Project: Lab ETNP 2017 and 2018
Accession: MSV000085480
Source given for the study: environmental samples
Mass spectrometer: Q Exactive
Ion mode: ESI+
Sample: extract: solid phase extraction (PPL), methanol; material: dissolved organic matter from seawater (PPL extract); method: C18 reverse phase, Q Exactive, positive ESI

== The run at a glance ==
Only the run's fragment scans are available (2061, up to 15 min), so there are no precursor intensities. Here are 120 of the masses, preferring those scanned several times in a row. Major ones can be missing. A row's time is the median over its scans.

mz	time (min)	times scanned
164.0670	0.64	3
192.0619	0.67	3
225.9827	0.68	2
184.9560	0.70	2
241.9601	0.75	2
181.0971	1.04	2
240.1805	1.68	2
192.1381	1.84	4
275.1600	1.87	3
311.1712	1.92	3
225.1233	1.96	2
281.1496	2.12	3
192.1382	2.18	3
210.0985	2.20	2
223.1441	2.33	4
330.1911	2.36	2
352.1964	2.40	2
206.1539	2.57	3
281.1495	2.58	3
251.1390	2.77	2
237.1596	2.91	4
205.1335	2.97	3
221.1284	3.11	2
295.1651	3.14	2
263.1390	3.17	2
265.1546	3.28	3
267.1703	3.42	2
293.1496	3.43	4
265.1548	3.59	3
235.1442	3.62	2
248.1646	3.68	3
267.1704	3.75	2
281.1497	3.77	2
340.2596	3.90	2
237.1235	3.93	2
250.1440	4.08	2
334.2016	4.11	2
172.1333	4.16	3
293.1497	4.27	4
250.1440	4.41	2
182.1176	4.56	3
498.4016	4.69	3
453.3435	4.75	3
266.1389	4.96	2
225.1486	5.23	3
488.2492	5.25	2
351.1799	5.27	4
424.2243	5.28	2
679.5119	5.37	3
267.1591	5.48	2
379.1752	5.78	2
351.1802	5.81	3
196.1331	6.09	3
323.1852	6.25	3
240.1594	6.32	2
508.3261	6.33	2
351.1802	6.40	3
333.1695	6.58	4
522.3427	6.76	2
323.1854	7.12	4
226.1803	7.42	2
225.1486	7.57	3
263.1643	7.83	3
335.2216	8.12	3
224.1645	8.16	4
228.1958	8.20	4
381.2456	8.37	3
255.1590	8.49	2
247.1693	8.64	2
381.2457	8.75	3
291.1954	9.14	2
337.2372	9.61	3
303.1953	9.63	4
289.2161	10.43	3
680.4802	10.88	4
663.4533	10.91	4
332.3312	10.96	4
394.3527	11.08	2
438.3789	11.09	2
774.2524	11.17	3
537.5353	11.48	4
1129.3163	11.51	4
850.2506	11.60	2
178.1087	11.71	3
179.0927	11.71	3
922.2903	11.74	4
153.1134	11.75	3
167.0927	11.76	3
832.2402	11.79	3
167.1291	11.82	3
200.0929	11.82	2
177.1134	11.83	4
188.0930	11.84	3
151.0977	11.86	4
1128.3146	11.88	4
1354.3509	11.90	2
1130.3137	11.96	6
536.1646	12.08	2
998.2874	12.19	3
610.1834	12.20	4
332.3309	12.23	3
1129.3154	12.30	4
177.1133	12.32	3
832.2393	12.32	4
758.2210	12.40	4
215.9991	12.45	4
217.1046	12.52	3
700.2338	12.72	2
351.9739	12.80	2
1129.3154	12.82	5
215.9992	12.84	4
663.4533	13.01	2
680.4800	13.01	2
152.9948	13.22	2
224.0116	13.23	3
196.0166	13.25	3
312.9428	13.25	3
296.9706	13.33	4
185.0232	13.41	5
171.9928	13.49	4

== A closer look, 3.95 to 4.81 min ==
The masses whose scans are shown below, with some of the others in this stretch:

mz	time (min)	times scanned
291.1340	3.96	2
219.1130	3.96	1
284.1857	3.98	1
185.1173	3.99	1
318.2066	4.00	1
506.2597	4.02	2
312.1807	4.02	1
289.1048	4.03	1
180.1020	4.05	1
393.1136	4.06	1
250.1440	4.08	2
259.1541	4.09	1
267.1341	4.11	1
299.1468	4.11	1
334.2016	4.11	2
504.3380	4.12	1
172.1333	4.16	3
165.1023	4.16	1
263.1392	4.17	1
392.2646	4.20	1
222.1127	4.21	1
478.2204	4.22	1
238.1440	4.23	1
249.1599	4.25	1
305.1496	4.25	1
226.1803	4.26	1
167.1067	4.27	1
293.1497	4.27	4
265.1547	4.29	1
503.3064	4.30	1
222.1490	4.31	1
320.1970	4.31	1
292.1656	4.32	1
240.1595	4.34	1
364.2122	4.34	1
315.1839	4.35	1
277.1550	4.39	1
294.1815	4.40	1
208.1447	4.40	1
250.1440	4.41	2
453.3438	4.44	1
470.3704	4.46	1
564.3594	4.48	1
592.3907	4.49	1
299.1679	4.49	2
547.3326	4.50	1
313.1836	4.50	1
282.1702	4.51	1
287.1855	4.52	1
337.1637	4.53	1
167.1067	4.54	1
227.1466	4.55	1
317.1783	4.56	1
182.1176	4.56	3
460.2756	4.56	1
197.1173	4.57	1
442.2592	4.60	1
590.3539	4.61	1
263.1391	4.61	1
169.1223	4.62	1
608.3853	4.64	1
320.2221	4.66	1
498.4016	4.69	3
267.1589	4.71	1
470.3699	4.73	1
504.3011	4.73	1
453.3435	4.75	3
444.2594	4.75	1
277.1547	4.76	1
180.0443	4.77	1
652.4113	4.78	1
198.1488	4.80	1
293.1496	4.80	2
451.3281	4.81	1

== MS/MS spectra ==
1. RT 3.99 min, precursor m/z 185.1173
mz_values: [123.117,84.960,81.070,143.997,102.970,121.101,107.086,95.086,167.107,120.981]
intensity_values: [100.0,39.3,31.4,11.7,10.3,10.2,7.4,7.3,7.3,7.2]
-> Likely formula C10H16O3 ([M+H]+, ion C10H17O3+).
Peaks:
  m/z 167.107 C10H15O2+
  m/z 123.117 C9H15+
  m/z 121.101 C9H13+
  m/z 107.086 C8H11+
  m/z 95.086 C7H11+
  m/z 81.070 C6H9+

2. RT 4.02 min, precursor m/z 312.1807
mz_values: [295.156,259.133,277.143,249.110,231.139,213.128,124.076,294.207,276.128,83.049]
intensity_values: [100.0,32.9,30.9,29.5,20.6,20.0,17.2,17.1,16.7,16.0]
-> Mass differences fit H2O + NH3 to 277.143. Small ions: 124.076 C7H10NO+, 83.049 C5H7O+. No formula scored well. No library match.

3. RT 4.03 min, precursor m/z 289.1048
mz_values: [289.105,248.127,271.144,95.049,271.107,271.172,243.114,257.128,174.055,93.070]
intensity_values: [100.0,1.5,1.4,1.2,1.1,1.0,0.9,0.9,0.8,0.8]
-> Likely formula C14H18O5 ([M+Na]+, ion C14H18NaO5+). This ion alone may not settle the call.
Peaks:
  m/z 289.105 C14H18NaO5+ (precursor)
  m/z 95.049 C6H7O+
  m/z 93.070 C7H9+

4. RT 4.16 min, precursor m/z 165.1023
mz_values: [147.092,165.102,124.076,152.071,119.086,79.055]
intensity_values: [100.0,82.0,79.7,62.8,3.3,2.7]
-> Ion formula C9H13N2O+; adduct and structure open. Likely class: Pyridines and derivatives.
Peaks:
  m/z 165.102 C9H13N2O+ (precursor)
  m/z 147.092 C9H11N2+
  m/z 124.076 C7H10NO+

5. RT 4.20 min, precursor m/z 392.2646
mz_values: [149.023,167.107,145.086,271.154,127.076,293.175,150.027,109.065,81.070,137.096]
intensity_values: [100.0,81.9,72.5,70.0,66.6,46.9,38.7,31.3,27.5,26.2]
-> Small ions: 167.107 C10H15O2+, 145.086 C7H13O3+, 137.096 C9H13O+, 127.076 C7H11O2+, 109.065 C7H9O+, 81.070 C6H9+. No formula scored well. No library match.

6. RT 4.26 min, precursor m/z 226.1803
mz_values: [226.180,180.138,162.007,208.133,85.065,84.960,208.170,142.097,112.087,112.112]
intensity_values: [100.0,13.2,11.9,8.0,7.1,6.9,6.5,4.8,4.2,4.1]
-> Likely formula C13H23NO2 ([M+H]+, ion C13H24NO2+).
Peaks:
  m/z 226.180 C13H24NO2+ (precursor)
  m/z 208.170 C13H22NO+
  m/z 180.138 C11H18NO+
  m/z 112.112 C7H14N+
  m/z 85.065 C5H9O+

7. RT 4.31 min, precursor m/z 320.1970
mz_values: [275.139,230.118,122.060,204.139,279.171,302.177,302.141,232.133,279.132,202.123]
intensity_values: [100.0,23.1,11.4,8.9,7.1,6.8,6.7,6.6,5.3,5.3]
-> Mass differences fit C2H7N to 275.139. Candidate ion formulas, none certain: C17H26N3O3+ 0.62. If right, neutral C17H25N3O3, [M+H]+. Under C17H26N3O3+: assigned product ions: 279.171 C15H23N2O3+, 275.139 C15H19N2O3+, 232.133 C14H18NO2+, 230.118 C14H16NO2+, 204.139 C13H18NO+, 202.123 C13H16NO+, 122.060 C7H8NO+. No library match.

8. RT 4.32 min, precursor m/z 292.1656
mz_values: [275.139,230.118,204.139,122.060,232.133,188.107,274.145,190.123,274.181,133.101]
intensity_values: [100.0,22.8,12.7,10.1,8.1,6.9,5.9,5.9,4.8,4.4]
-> Ion formula C15H22N3O3+; adduct and structure open.
Peaks:
  m/z 275.139 C15H19N2O3+
  m/z 232.133 C14H18NO2+
  m/z 230.118 C14H16NO2+
  m/z 204.139 C13H18NO+
  m/z 190.123 C12H16NO+
  m/z 188.107 C12H14NO+
  m/z 133.101 C10H13+
  m/z 122.060 C7H8NO+

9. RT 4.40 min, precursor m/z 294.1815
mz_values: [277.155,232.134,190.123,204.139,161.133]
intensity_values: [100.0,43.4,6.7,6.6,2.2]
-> Ion formula C15H24N3O3+; adduct and structure open.
Peaks:
  m/z 277.155 C15H21N2O3+
  m/z 232.134 C14H18NO2+
  m/z 204.139 C13H18NO+
  m/z 190.123 C12H16NO+

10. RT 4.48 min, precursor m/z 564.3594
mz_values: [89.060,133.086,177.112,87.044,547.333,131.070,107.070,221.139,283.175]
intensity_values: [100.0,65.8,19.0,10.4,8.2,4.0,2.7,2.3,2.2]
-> Level 2: dodecaethylene glycol | C24H50O13 | [M+NH4]+ | O(CCO)CCOCCOCCOCCOCCOCCOCCOCCOCCOCCOCCO.
Peaks:
  m/z 547.333 C24H51O13+
  m/z 221.139 C10H21O5+ from *CCOCCOCCOCCOCCO
  m/z 177.112 C8H17O4+ from *CCOCCOCCOCCO
  m/z 133.086 C6H13O3+ from *CCOCCOCCO
  m/z 131.070 C6H11O3+
  m/z 89.060 C4H9O2+ from *CCOCCO
  m/z 87.044 C4H7O2+

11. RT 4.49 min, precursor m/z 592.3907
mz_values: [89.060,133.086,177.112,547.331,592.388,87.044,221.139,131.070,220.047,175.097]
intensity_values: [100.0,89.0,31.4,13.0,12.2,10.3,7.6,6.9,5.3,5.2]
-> Likely formula C26H54O13 ([M+NH4]+, ion C26H58NO13+).
Peaks:
  m/z 592.388 C26H58NO13+ (precursor)
  m/z 221.139 C10H21O5+
  m/z 177.112 C8H17O4+
  m/z 175.097 C8H15O4+
  m/z 133.086 C6H13O3+
  m/z 131.070 C6H11O3+
  m/z 89.060 C4H9O2+
  m/z 87.044 C4H7O2+
Chance of each structure for C26H54O13 [M+NH4]+:
  43% CCOCCOCCOCCOCCOCCOCCOCCOCCOCCOCCOCCOCCO
  5% OCCOCCOCCOCCOCCOCCCCOCCOCCOCCOCCOCCOCCO
  52% none of these

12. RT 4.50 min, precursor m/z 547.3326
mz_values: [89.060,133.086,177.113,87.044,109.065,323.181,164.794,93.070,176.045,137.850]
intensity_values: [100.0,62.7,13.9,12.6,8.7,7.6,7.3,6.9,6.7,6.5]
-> Comes out with scan 10, and the two masses fit one molecule, C24H50O13, as [M+NH4]+ there and [M+H]+ here. [M+H]+ of C24H50O13, probably dodecaethylene glycol, OCCOCCOCCOCCOCCOCCOCCOCCOCCOCCOCCOCCO.
Peaks:
  m/z 177.113 C8H17O4+ from *CCOCCOCCOCCO
  m/z 133.086 C6H13O3+ from *CCOCCOCCO
  m/z 109.065 C7H9O+
  m/z 93.070 C7H9+
  m/z 89.060 C4H9O2+ from *CCOCCO
  m/z 87.044 C4H7O2+
Chance of each structure for C24H50O13 [M+H]+:
  82% dodecaethylene glycol, OCCOCCOCCOCCOCCOCCOCCOCCOCCOCCOCCOCCO
  18% none of these

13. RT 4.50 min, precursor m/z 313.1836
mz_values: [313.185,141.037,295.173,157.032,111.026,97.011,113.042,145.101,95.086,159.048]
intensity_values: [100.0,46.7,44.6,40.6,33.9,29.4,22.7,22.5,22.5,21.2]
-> Ion formula probably C17H29O3S+.
Peaks:
  m/z 313.185 C17H29O3S+ (precursor)
  m/z 295.173 C17H27O2S+
  m/z 159.048 C7H11O2S+
  m/z 157.032 C7H9O2S+
  m/z 145.101 C11H13+
  m/z 141.037 C7H9OS+
  m/z 113.042 C6H9S+
  m/z 111.026 C6H7S+
  m/z 97.011 C5H5S+
  m/z 95.086 C7H11+

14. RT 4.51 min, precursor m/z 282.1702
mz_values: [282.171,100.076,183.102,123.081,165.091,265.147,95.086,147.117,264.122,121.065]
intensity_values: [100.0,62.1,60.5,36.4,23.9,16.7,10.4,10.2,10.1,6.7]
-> Ion formula C15H24NO4+; adduct and structure open.
Peaks:
  m/z 282.171 C15H24NO4+ (precursor)
  m/z 183.102 C10H15O3+
  m/z 165.091 C10H13O2+
  m/z 147.117 C11H15+
  m/z 123.081 C8H11O+
  m/z 121.065 C8H9O+
  m/z 100.076 C5H10NO+
  m/z 95.086 C7H11+

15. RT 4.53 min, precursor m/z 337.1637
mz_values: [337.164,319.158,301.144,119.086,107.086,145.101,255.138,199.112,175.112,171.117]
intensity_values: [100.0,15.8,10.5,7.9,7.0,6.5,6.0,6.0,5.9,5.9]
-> Likely formula C18H24O6 ([M+H]+, ion C18H25O6+). This scan alone may not settle the call.
Peaks:
  m/z 337.164 C18H25O6+ (precursor)
  m/z 301.144 C18H21O4+
  m/z 255.138 C17H19O2+
  m/z 199.112 C14H15O+
  m/z 175.112 C12H15O+
  m/z 171.117 C13H15+
  m/z 145.101 C11H13+
  m/z 119.086 C9H11+
  m/z 107.086 C8H11+

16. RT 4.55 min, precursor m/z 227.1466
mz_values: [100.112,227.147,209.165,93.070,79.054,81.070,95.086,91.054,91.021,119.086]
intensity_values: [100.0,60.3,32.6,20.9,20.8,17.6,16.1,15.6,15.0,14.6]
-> Small ions: 100.112 C6H14N+, 95.086 C7H11+, 93.070 C7H9+, 81.070 C6H9+, 79.054 C6H7+. No formula scored well. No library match.

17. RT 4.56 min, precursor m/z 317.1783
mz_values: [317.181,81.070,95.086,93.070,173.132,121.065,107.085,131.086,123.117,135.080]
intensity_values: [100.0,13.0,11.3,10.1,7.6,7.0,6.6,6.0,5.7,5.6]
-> Candidate ion formulas, none certain: C16H29O4S+ 0.54. If right, neutral C16H28O4S, [M+H]+. Under C16H29O4S+: assigned product ions: 173.132 C13H17+, 135.080 C9H11O+, 131.086 C10H11+, 123.117 C9H15+, 121.065 C8H9O+, 107.085 C8H11+, 95.086 C7H11+, 93.070 C7H9+, 81.070 C6H9+. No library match.

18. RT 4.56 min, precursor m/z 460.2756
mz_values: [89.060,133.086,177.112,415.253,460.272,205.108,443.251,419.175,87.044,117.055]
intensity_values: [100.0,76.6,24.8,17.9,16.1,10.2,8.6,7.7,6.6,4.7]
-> Likely formula C19H38O11 ([M+NH4]+, ion C19H42NO11+).
Peaks:
  m/z 460.272 C19H42NO11+ (precursor)
  m/z 415.253 C18H39O10+
  m/z 205.108 C9H17O5+
  m/z 177.112 C8H17O4+
  m/z 133.086 C6H13O3+
  m/z 117.055 C5H9O3+
  m/z 89.060 C4H9O2+
  m/z 87.044 C4H7O2+
Chance of each structure for C19H38O11 [M+NH4]+:
  18% O=COCCOCCOCCOCCOCCOCCOCCOCCOCCO (in silico)
  12% O=C(O)CCOCCOCCOCCOCCOCCOCCOCCOCCO
  70% none of these

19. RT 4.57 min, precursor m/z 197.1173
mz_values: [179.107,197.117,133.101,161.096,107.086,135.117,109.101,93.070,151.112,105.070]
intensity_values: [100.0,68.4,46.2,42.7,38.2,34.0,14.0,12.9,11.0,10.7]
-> Level 2: Loliolide | C11H16O3 | [M+H]+ | CC1(C)CC(O)CC2(C)OC(=O)C=C12.
Peaks:
  m/z 197.117 C11H17O3+ (precursor)
  m/z 179.107 C11H15O2+
  m/z 161.096 C11H13O+
  m/z 151.112 C10H15O+
  m/z 135.117 C10H15+
  m/z 133.101 C10H13+
  m/z 109.101 C8H13+
  m/z 107.086 C8H11+
  m/z 105.070 C8H9+
  m/z 93.070 C7H9+

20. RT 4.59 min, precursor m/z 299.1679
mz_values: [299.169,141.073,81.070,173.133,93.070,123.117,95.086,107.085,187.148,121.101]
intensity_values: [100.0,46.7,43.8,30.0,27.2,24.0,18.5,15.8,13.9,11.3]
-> Ion formula probably C16H27O3S+. This scan alone may not settle the call.
Peaks:
  m/z 299.169 C16H27O3S+ (precursor)
  m/z 187.148 C14H19+
  m/z 173.133 C13H17+
  m/z 141.073 C8H13S+
  m/z 123.117 C9H15+
  m/z 121.101 C9H13+
  m/z 107.085 C8H11+
  m/z 95.086 C7H11+
  m/z 93.070 C7H9+
  m/z 81.070 C6H9+

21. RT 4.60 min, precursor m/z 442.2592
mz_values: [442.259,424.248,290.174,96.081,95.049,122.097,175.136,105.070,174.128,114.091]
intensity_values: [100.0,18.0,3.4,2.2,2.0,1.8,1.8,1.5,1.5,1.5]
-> Ion formula probably C26H36NO5+.
Peaks:
  m/z 442.259 C26H36NO5+ (precursor)
  m/z 424.248 C26H34NO4+
  m/z 290.174 C17H24NO3+
  m/z 174.128 C12H16N+
  m/z 122.097 C8H12N+
  m/z 114.091 C6H12NO+
  m/z 105.070 C8H9+
  m/z 96.081 C6H10N+
  m/z 95.049 C6H7O+

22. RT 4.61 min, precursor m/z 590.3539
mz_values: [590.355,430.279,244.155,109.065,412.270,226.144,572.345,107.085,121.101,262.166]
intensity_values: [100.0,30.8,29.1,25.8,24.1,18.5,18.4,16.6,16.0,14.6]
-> Ion formula probably C29H52NO11+.
Peaks:
  m/z 590.355 C29H52NO11+ (precursor)
  m/z 572.345 C29H50NO10+
  m/z 430.279 C22H40NO7+
  m/z 412.270 C22H38NO6+
  m/z 244.155 C12H22NO4+
  m/z 226.144 C12H20NO3+
  m/z 121.101 C9H13+
  m/z 109.065 C7H9O+
  m/z 107.085 C8H11+

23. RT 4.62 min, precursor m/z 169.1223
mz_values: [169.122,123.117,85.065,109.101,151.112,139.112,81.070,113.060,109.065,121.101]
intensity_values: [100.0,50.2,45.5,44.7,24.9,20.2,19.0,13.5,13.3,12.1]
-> Ion formula C10H17O2+; adduct and structure open.
Peaks:
  m/z 169.122 C10H17O2+ (precursor)
  m/z 151.112 C10H15O+
  m/z 139.112 C9H15O+
  m/z 123.117 C9H15+
  m/z 121.101 C9H13+
  m/z 113.060 C6H9O2+
  m/z 109.101 C8H13+
  m/z 109.065 C7H9O+
  m/z 85.065 C5H9O+
  m/z 81.070 C6H9+

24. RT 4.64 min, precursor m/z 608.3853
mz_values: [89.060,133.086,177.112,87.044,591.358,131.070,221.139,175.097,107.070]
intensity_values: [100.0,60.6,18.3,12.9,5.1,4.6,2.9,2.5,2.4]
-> Tentative: HO-PEG13-OH (C26H54O14, [M+NH4]+), OCCOCCOCCOCCOCCOCCOCCOCCOCCOCCOCCOCCOCCO, or a close isomer.
Peaks:
  m/z 221.139 C10H21O5+
  m/z 177.112 C8H17O4+
  m/z 133.086 C6H13O3+
  m/z 89.060 C4H9O2+
  m/z 87.044 C4H7O2+

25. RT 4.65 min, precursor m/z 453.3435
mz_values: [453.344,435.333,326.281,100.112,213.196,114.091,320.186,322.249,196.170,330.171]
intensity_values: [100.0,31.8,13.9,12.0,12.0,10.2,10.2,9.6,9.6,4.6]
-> Ion formula C24H45N4O4+; adduct and structure open.
Peaks:
  m/z 453.344 C24H45N4O4+ (precursor)
  m/z 435.333 C24H43N4O3+
  m/z 326.281 C18H36N3O2+
  m/z 322.249 C18H32N3O2+
  m/z 213.196 C12H25N2O+
  m/z 196.170 C12H22NO+
  m/z 114.091 C6H12NO+
  m/z 100.112 C6H14N+

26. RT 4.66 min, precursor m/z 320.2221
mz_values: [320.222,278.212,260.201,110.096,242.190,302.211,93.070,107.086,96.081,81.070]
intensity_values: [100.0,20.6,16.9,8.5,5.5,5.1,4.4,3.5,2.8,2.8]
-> Ion formula C19H30NO3+; adduct and structure open.
Peaks:
  m/z 320.222 C19H30NO3+ (precursor)
  m/z 302.211 C19H28NO2+
  m/z 278.212 C17H28NO2+
  m/z 260.201 C17H26NO+
  m/z 242.190 C17H24N+
  m/z 110.096 C7H12N+
  m/z 107.086 C8H11+
  m/z 96.081 C6H10N+
  m/z 93.070 C7H9+
  m/z 81.070 C6H9+

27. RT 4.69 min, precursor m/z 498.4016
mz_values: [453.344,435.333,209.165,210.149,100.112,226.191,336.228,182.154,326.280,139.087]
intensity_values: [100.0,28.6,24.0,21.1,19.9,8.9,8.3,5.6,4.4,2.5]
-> Mass differences fit C2H7N to 453.344. Small ions: 100.112 C6H14N+. No formula scored well. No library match.

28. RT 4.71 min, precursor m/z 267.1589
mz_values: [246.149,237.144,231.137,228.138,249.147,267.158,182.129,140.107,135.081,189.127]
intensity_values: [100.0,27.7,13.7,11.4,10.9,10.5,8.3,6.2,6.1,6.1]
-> Ion formula C15H23O4+; adduct and structure open. Much of the strong signal is not assigned to this ion.

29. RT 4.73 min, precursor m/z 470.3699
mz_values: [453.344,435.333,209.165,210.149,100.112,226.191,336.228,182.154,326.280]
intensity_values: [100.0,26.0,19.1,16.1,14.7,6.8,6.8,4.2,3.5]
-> [M+NH4]+ of C24H44N4O4; best candidate, uncertain: O=C1CCCCC(=O)NCCCCCCNC(=O)CCCCC(=O)NCCCCCCN1.
Peaks:
  m/z 453.344 C24H45N4O4+
  m/z 435.333 C24H43N4O3+
  m/z 226.191 C12H24N3O+
  m/z 210.149 C12H20NO2+
  m/z 209.165 C12H21N2O+
  m/z 182.154 C11H20NO+
  m/z 100.112 C6H14N+
Chance of each structure for C24H44N4O4 [M+NH4]+:
  68% O=C1CCCCC(=O)NCCCCCCNC(=O)CCCCC(=O)NCCCCCCN1
  32% none of these

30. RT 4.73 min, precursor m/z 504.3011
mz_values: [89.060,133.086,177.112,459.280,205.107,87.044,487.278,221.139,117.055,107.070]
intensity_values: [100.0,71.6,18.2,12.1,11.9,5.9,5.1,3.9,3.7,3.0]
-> Likely formula C21H42O12 ([M+NH4]+, ion C21H46NO12+).
Peaks:
  m/z 459.280 C20H43O11+
  m/z 205.107 C9H17O5+
  m/z 177.112 C8H17O4+
  m/z 133.086 C6H13O3+
  m/z 89.060 C4H9O2+
  m/z 87.044 C4H7O2+
Chance of each structure for C21H42O12 [M+NH4]+:
  12% O=C(O)CCOCCOCCOCCOCCOCCOCCOCCOCCOCCO
  7% COC(=O)COCCOCCOCCOCCOCCOCCOCCOCCOCCO
  81% none of these

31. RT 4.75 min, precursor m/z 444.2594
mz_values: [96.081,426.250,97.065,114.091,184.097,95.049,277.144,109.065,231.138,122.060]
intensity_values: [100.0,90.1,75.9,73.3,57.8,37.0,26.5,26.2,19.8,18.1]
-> Ion formula C22H38NO8+; adduct and structure open.
Peaks:
  m/z 426.250 C22H36NO7+
  m/z 231.138 C15H19O2+
  m/z 184.097 C9H14NO3+
  m/z 122.060 C7H8NO+
  m/z 114.091 C6H12NO+
  m/z 109.065 C7H9O+
  m/z 97.065 C6H9O+
  m/z 96.081 C6H10N+
  m/z 95.049 C6H7O+

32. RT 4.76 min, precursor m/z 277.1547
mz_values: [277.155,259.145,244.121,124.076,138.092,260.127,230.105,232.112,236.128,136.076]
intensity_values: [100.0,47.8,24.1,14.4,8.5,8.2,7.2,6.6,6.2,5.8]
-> Ion formula C15H21N2O3+; adduct and structure open.
Peaks:
  m/z 277.155 C15H21N2O3+ (precursor)
  m/z 260.127 C15H18NO3+
  m/z 244.121 C14H16N2O2+•
  m/z 236.128 C13H18NO3+
  m/z 230.105 C13H14N2O2+•
  m/z 138.092 C8H12NO+
  m/z 136.076 C8H10NO+
  m/z 124.076 C7H10NO+

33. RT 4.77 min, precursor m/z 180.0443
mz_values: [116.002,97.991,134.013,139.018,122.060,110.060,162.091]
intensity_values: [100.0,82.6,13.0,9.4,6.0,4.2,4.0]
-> Likely calcium adduct ion: CaC6H10N3O+.

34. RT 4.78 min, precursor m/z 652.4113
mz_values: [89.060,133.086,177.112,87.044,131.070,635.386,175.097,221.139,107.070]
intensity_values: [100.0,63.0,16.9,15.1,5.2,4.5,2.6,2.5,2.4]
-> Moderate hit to HO-PEG14-OH, OCCOCCOCCOCCOCCOCCOCCOCCOCCOCCOCCOCCOCCOCCO; C28H58O15 as [M+NH4]+. The formula is firmer than the structure.
Peaks:
  m/z 635.386 C28H59O15+
  m/z 221.139 C10H21O5+
  m/z 177.112 C8H17O4+
  m/z 175.097 C8H15O4+
  m/z 133.086 C6H13O3+
  m/z 131.070 C6H11O3+
  m/z 89.060 C4H9O2+
  m/z 87.044 C4H7O2+

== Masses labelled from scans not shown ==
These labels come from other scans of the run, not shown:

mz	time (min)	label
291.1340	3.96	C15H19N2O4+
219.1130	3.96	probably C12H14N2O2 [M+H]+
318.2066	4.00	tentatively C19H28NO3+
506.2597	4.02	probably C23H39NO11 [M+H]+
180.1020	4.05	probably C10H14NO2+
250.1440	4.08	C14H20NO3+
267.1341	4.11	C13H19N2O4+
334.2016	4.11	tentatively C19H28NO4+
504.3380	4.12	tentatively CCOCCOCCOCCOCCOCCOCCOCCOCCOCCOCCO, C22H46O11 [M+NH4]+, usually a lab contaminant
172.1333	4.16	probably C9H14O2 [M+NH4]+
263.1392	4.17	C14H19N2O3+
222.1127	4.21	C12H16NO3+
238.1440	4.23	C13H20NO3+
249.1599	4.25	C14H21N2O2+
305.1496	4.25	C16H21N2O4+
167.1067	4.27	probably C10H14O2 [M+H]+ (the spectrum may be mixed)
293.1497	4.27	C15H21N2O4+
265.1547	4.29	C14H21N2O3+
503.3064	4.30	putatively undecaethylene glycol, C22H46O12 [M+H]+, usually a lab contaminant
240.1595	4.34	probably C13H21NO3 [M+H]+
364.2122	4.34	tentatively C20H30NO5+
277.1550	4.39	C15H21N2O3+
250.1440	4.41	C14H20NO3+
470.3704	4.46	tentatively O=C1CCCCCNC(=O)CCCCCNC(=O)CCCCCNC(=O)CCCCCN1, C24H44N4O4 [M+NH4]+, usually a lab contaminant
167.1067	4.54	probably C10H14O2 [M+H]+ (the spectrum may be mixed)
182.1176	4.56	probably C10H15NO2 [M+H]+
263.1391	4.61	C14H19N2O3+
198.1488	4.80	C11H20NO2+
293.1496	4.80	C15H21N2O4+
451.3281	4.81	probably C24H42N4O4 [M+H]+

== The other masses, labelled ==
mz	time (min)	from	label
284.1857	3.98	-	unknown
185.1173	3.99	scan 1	probably C10H16O3 [M+H]+
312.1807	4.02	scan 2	unknown
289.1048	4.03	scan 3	probably C14H18O5 [M+Na]+
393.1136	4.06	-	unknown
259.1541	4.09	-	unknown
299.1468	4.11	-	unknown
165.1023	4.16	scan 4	C9H13N2O+
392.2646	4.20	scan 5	unknown
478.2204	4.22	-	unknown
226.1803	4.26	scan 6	probably C13H23NO2 [M+H]+
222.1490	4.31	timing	probably [M+H-H2O]+ of the molecule that gives 240.1595 (C13H21NO3)
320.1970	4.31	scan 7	unknown
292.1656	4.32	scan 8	C15H22N3O3+
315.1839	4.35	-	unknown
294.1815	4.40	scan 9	C15H24N3O3+
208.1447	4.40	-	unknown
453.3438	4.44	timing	probably [M+H]+ of the molecule that gives 470.3704 (tentatively O=C1CCCCCNC(=O)CCCCCNC(=O)CCCCCNC(=O)CCCCCN1), usually a lab contaminant
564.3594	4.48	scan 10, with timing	probably [M+NH4]+ of the molecule that gives 547.3326 (likely dodecaethylene glycol), usually a lab contaminant
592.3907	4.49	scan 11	probably C26H54O13 [M+NH4]+
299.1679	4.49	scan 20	tentatively C16H27O3S+
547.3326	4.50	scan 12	likely dodecaethylene glycol, C24H50O13 [M+H]+, usually a lab contaminant
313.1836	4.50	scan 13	tentatively C17H29O3S+
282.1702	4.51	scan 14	C15H24NO4+
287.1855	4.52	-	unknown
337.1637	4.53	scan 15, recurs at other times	probably C18H24O6 [M+H]+ (perhaps background, or a peak's tail)
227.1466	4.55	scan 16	unknown
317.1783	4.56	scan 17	unknown
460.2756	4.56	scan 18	probably C19H38O11 [M+NH4]+
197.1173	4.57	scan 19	putatively Loliolide, C11H16O3 [M+H]+
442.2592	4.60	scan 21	tentatively C26H36NO5+
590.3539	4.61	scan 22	tentatively C29H52NO11+
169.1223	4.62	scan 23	C10H17O2+
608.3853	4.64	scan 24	tentatively HO-PEG13-OH or an isomer, C26H54O14 [M+NH4]+, usually a lab contaminant
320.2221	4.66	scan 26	C19H30NO3+
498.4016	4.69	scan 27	unknown
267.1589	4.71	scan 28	probably C15H23O4+ (the spectrum may be mixed)
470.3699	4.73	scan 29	tentatively O=C1CCCCC(=O)NCCCCCCNC(=O)CCCCC(=O)NCCCCCCN1, C24H44N4O4 [M+NH4]+, usually a lab contaminant
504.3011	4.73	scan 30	probably C21H42O12 [M+NH4]+
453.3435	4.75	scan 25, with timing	probably [M+H]+ of the molecule that gives 470.3699 (tentatively O=C1CCCCC(=O)NCCCCCCNC(=O)CCCCC(=O)NCCCCCCN1), usually a lab contaminant
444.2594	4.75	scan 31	C22H38NO8+
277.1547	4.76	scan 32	C15H21N2O3+
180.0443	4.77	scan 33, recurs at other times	probably a calcium adduct ion (perhaps background, or a peak's tail)
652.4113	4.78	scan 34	tentatively HO-PEG14-OH or an isomer, C28H58O15 [M+NH4]+, usually a lab contaminant

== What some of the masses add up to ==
- At 4.34 min, 2 masses probably come from one molecule, C13H21NO3: 240.1595 [M+H]+ and 222.1490 [M+H-H2O]+.
- At 4.46 min, 2 masses probably come from one molecule, tentatively O=C1CCCCCNC(=O)CCCCCNC(=O)CCCCCNC(=O)CCCCCN1 (C24H44N4O4), usually a lab contaminant: 470.3704 [M+NH4]+ and 453.3438 [M+H]+.
- At 4.50 min, 2 masses probably come from one molecule, likely dodecaethylene glycol (C24H50O13), usually a lab contaminant: 547.3326 [M+H]+ and 564.3594 [M+NH4]+.
- At 4.73 min, 2 masses probably come from one molecule, tentatively O=C1CCCCC(=O)NCCCCCCNC(=O)CCCCC(=O)NCCCCCCN1 (C24H44N4O4), usually a lab contaminant: 470.3699 [M+NH4]+ and 453.3435 [M+H]+.